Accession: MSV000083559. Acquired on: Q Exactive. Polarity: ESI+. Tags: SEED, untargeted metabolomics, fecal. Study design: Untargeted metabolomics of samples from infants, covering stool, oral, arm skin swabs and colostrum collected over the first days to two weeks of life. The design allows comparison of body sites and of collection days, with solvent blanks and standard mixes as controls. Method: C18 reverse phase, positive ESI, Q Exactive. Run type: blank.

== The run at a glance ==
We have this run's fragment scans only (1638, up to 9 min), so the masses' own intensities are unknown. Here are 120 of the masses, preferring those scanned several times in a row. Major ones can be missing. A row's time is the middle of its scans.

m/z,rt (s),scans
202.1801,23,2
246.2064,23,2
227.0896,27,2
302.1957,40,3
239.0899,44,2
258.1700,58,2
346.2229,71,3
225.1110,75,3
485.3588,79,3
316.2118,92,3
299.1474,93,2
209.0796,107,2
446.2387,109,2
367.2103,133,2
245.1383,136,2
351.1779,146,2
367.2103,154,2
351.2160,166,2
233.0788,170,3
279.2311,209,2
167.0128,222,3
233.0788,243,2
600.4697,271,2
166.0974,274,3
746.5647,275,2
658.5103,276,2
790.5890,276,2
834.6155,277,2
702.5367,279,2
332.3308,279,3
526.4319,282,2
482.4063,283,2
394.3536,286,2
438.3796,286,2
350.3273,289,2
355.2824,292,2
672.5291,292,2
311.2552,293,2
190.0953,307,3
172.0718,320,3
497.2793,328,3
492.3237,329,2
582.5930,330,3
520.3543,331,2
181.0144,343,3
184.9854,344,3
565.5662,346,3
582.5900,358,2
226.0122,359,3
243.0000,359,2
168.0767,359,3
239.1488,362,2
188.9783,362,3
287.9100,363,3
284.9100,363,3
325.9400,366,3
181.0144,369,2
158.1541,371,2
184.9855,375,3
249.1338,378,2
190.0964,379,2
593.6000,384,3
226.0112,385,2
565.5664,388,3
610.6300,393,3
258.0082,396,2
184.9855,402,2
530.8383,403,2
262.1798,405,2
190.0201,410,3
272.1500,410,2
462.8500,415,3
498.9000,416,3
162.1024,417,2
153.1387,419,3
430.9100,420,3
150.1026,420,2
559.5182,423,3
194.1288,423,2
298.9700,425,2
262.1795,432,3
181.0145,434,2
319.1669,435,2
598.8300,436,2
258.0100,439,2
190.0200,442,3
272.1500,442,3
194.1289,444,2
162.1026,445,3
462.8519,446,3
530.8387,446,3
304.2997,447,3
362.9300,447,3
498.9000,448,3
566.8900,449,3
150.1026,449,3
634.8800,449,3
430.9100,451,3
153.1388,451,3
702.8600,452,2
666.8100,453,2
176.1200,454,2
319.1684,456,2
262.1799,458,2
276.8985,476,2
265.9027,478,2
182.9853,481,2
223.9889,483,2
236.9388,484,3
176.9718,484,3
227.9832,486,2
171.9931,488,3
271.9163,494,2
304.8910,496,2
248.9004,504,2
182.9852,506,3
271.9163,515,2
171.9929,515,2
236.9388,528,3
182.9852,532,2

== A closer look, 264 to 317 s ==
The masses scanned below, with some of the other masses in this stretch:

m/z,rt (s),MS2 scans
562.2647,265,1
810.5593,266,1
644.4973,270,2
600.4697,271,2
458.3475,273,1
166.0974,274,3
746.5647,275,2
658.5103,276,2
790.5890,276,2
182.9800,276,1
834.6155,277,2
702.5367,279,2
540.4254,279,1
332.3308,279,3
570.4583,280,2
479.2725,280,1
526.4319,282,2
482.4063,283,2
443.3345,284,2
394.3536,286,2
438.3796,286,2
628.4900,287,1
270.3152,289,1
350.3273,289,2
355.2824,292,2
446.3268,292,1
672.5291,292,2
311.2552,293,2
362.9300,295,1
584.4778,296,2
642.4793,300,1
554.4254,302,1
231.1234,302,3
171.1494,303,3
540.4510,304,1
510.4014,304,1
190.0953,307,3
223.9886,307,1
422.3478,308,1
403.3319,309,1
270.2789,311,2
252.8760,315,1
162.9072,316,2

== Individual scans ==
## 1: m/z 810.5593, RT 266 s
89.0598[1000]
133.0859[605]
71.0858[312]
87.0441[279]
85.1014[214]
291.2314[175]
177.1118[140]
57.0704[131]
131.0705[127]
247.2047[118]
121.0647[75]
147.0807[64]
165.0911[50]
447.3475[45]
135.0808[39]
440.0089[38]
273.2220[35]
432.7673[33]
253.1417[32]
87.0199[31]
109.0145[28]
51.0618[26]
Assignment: Peaks explained: 291.2314 C19H31O2+, 133.0859 C6H13O3+, 89.0598 C4H9O2+, 87.0441 C4H7O2+, 85.1014 C6H13+, 71.0858 C5H11+. Likely formula C41H76O14 ([M+NH4]+, ion C41H80NO14+). Confidence 0.93. Likely class: Phenol ethers.
Candidates for C41H76O14 [M+NH4]+, with the chance of each: CCCCCCCCCc1ccc(OCCOCCOCCOCCOCCOCCOCCOCCOCCOCCOCCOCCOCCO)cc1: 46% | CCCCCCC(C)(C)c1ccc(OCCOCCOCCOCCOCCOCCOCCOCCOCCOCCOCCOCCOCCO)cc1: 7% | CCC(C)CCC(CC)c1ccc(OCCOCCOCCOCCOCCOCCOCCOCCOCCOCCOCCOCCOCCO)cc1: 5% | CCCCCC(C)(CC)c1ccc(OCCOCCOCCOCCOCCOCCOCCOCCOCCOCCOCCOCCOCCO)cc1: 4% | other: 38%

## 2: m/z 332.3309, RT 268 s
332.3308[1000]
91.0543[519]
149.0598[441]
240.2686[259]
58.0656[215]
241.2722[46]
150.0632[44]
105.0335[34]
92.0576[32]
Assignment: Ion formula C23H42N+; adduct and structure open. Confidence 1.00. Likely class: Benzene and substituted derivatives.

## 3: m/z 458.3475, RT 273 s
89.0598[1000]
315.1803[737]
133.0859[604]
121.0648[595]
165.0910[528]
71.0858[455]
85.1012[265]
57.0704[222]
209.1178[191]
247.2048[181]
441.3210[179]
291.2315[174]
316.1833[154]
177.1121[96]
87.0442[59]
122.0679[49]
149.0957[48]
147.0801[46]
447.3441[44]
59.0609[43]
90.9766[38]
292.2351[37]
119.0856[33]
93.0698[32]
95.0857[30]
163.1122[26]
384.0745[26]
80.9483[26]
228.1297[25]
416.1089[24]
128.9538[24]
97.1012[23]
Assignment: Fragment formulas: 315.1803 C16H27O6+, 121.0648 C8H9O+. Ion formula C25H48NO6+; adduct and structure open. Confidence 1.00. Likely class: Benzene and substituted derivatives.

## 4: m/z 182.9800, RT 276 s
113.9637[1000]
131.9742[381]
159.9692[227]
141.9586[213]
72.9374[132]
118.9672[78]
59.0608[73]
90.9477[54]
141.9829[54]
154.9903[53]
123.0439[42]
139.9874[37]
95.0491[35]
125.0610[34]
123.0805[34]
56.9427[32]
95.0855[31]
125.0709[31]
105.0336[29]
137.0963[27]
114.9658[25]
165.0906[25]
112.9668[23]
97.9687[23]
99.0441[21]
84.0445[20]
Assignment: Likely inorganic or metal-containing ion. Confidence 0.80.

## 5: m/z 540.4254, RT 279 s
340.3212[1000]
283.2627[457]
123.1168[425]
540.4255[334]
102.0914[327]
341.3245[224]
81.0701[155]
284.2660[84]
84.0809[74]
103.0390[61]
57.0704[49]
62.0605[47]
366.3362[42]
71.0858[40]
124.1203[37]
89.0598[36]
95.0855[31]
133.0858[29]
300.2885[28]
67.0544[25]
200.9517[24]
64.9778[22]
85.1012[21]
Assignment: Assigned ions: 340.3212 C21H42NO2+, 283.2627 C18H35O2+, 123.1168 C9H15+, 102.0914 C5H12NO+. Likely formula C31H57NO6 ([M+H]+, ion C31H58NO6+). Confidence 0.94. Likely class: Fatty Acyls.
Candidates for C31H57NO6 [M+H]+, with the chance of each: CCCCCCCCCCCCCCCC(=O)OCCN1C(C)(C)CC(OC(=O)CCC(=O)O)CC1(C)C (in silico): 23% | other: 77%

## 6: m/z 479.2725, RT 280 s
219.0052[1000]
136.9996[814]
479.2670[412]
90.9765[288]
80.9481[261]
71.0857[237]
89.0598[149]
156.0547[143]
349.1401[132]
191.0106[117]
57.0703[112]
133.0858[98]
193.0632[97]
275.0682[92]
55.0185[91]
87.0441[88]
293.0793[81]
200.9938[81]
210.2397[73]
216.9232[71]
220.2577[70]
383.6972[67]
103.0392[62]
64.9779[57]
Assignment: Fragments with one fitting formula: 89.0598 C4H9O2+, 87.0441 C4H7O2+, 71.0857 C5H11+, 57.0703 C4H9+, 55.0185 C3H3O+. Formula: undetermined. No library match.

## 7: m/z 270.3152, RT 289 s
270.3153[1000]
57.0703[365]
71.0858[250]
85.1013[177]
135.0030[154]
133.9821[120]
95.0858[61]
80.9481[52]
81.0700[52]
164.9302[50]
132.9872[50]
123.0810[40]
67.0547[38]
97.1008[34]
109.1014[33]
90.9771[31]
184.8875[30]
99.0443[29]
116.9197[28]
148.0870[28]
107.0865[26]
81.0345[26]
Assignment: Fragments: 71.0858 C5H11+, 57.0703 C4H9+. Ion formula C18H40N+; adduct and structure open. Confidence 1.00.

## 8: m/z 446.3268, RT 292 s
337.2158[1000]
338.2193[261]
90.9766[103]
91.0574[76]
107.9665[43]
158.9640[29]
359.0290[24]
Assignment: Ion formula C27H44NO4+; adduct and structure open. A better scan would help confirm this. Some main peaks are unassigned, so the spectrum may be mixed.

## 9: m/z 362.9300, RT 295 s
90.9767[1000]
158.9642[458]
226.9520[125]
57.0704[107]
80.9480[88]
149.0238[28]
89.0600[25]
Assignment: Likely salt cluster ion. Confidence 0.97.

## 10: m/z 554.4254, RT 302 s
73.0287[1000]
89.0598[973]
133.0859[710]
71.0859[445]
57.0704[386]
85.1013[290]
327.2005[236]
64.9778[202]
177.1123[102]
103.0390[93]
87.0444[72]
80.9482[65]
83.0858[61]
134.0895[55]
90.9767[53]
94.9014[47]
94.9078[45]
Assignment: Assigned ions: 133.0859 C6H13O3+, 89.0598 C4H9O2+, 73.0287 C3H5O2+, 71.0859 C5H11+. Likely formula C28H56O9 ([M+NH4]+, ion C28H60NO9+). Confidence 0.98.
Candidates for C28H56O9 [M+NH4]+, with the chance of each: CCCCCCCCCCCCCC(=O)OCCOCCOCCOCCOCCOCCOCCO: 25% | other: 75%

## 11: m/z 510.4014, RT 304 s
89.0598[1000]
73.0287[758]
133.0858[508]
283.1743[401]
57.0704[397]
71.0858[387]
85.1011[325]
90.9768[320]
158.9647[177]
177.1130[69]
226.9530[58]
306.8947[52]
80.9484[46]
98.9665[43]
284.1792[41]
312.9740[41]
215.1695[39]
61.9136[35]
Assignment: Likely formula C26H52O8 ([M+NH4]+, ion C26H56NO8+). Confidence 0.98. Likely class: Carboxylic acids and derivatives.
Candidates for C26H52O8 [M+NH4]+, with the chance of each: CCCCCCCCCCCCCOCCOCCOCCOCCOCCOCCOC=O (in silico): 5% | CCCCCCCCCCCCCC(=O)OCCOCCOCCOCCOCCOCCO: 5% | other: 90%

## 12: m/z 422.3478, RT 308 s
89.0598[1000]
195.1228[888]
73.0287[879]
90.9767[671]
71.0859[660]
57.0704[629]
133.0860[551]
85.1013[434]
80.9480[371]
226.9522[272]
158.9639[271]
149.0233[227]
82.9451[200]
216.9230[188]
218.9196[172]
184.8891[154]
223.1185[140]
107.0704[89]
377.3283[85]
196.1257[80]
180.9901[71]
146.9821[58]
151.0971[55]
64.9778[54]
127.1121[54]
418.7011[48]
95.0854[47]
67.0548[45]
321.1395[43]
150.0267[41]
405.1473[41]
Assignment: Assigned ions: 195.1228 C8H19O5+, 73.0287 C3H5O2+. Likely formula C22H44O6 ([M+NH4]+, ion C22H48NO6+). Confidence 0.93. Likely class: Carboxylic acids and derivatives.

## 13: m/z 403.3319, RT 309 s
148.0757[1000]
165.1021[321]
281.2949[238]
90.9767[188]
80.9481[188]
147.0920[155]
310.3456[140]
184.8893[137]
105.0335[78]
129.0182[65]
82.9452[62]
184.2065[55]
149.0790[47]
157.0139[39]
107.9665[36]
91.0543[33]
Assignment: Assigned ions: 281.2949 C18H37N2+, 165.1021 C9H13N2O+, 148.0757 C9H10NO+, 147.0920 C9H11N2+. Likely formula C25H42N2O2 ([M+H]+, ion C25H43N2O2+). Confidence 0.95. Likely class: Benzene and substituted derivatives.

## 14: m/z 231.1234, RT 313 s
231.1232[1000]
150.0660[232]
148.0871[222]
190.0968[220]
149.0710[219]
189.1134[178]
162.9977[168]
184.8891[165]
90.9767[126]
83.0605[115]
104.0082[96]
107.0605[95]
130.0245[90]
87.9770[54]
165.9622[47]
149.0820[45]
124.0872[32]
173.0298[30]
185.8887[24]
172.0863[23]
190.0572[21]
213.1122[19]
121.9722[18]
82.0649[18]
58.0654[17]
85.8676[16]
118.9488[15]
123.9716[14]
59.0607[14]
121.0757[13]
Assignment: Losses from the precursor: C2H2O to 189.1134. Fragment formulas: 190.0968 C10H12N3O+, 189.1134 C10H13N4+, 150.0660 C7H8N3O+, 149.0710 C8H9N2O+, 148.0871 C8H10N3+, 83.0605 C4H7N2+. Best ion formula, uncertain: C12H15N4O+. Confidence 0.64.

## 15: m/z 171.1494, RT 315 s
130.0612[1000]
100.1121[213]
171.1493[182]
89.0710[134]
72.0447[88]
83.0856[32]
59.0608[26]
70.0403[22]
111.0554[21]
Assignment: Fragment formulas: 100.1121 C6H14N+, 89.0710 C3H9N2O+. Likely formula C9H18N2O ([M+H]+, ion C9H19N2O+). Some main peaks are unassigned, so the spectrum may be mixed.

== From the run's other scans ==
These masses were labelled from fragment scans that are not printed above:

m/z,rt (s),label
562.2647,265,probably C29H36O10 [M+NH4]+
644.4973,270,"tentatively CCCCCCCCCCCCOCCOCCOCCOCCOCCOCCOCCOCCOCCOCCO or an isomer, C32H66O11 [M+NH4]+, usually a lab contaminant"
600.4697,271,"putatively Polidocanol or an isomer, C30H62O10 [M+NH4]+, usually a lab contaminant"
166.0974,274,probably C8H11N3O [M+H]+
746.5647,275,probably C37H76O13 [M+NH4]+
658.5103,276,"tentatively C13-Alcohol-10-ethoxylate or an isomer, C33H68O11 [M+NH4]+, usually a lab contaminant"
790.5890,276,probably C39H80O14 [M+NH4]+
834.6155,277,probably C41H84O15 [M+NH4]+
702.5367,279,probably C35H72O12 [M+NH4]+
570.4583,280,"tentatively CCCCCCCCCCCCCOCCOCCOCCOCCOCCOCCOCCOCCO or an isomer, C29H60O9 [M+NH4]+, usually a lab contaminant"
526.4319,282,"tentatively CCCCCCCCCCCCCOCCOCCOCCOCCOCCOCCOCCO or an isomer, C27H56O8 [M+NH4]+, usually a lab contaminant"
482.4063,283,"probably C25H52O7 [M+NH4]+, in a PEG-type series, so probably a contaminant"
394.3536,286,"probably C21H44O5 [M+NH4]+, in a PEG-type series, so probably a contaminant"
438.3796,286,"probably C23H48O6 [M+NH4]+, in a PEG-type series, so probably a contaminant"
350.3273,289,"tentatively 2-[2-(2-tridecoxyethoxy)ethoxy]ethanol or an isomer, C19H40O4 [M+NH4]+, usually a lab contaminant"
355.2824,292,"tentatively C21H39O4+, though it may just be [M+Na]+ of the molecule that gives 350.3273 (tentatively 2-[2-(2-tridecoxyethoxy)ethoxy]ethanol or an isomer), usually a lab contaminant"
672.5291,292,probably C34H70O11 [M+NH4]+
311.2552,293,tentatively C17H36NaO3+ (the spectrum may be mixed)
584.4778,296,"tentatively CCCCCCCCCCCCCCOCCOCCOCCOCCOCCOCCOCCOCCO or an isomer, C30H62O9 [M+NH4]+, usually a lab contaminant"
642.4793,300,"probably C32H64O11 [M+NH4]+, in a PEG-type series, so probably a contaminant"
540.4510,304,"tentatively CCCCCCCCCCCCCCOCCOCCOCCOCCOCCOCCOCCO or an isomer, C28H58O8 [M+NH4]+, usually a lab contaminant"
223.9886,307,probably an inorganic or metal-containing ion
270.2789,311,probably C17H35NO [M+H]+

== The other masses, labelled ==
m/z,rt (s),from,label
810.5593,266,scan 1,"probably C41H76O14 [M+NH4]+, in a PEG-type series, so probably a contaminant"
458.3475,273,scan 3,"C25H48NO6+, in a PEG-type series, so probably a contaminant"
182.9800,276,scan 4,probably an inorganic or metal-containing ion
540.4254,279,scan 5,probably C31H57NO6 [M+H]+
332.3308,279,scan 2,C23H42N+
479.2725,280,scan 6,unknown
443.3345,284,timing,"probably [M+Na]+ of the molecule that gives 438.3796 (C23H48O6), in a PEG-type series, so probably a contaminant"
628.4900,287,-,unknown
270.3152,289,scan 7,C18H40N+
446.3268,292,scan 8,probably C27H44NO4+ (the spectrum may be mixed)
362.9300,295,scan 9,probably a salt cluster ion
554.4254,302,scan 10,"probably C28H56O9 [M+NH4]+, in a PEG-type series, so probably a contaminant"
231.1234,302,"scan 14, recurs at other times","tentatively C12H15N4O+ (perhaps background, or a peak's tail)"
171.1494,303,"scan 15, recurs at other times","probably C9H18N2O [M+H]+ (the spectrum may be mixed) (perhaps background, or a peak's tail)"
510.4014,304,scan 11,"probably C26H52O8 [M+NH4]+, in a PEG-type series, so probably a contaminant"
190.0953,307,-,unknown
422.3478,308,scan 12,"probably C22H44O6 [M+NH4]+, in a PEG-type series, so probably a contaminant"
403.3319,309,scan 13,probably C25H42N2O2 [M+H]+
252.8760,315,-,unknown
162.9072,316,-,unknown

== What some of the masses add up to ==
- At 286 s, 2 masses probably come from one molecule, C23H48O6, in a PEG-type series, so probably a contaminant: 438.3796 [M+NH4]+ and 443.3345 [M+Na]+.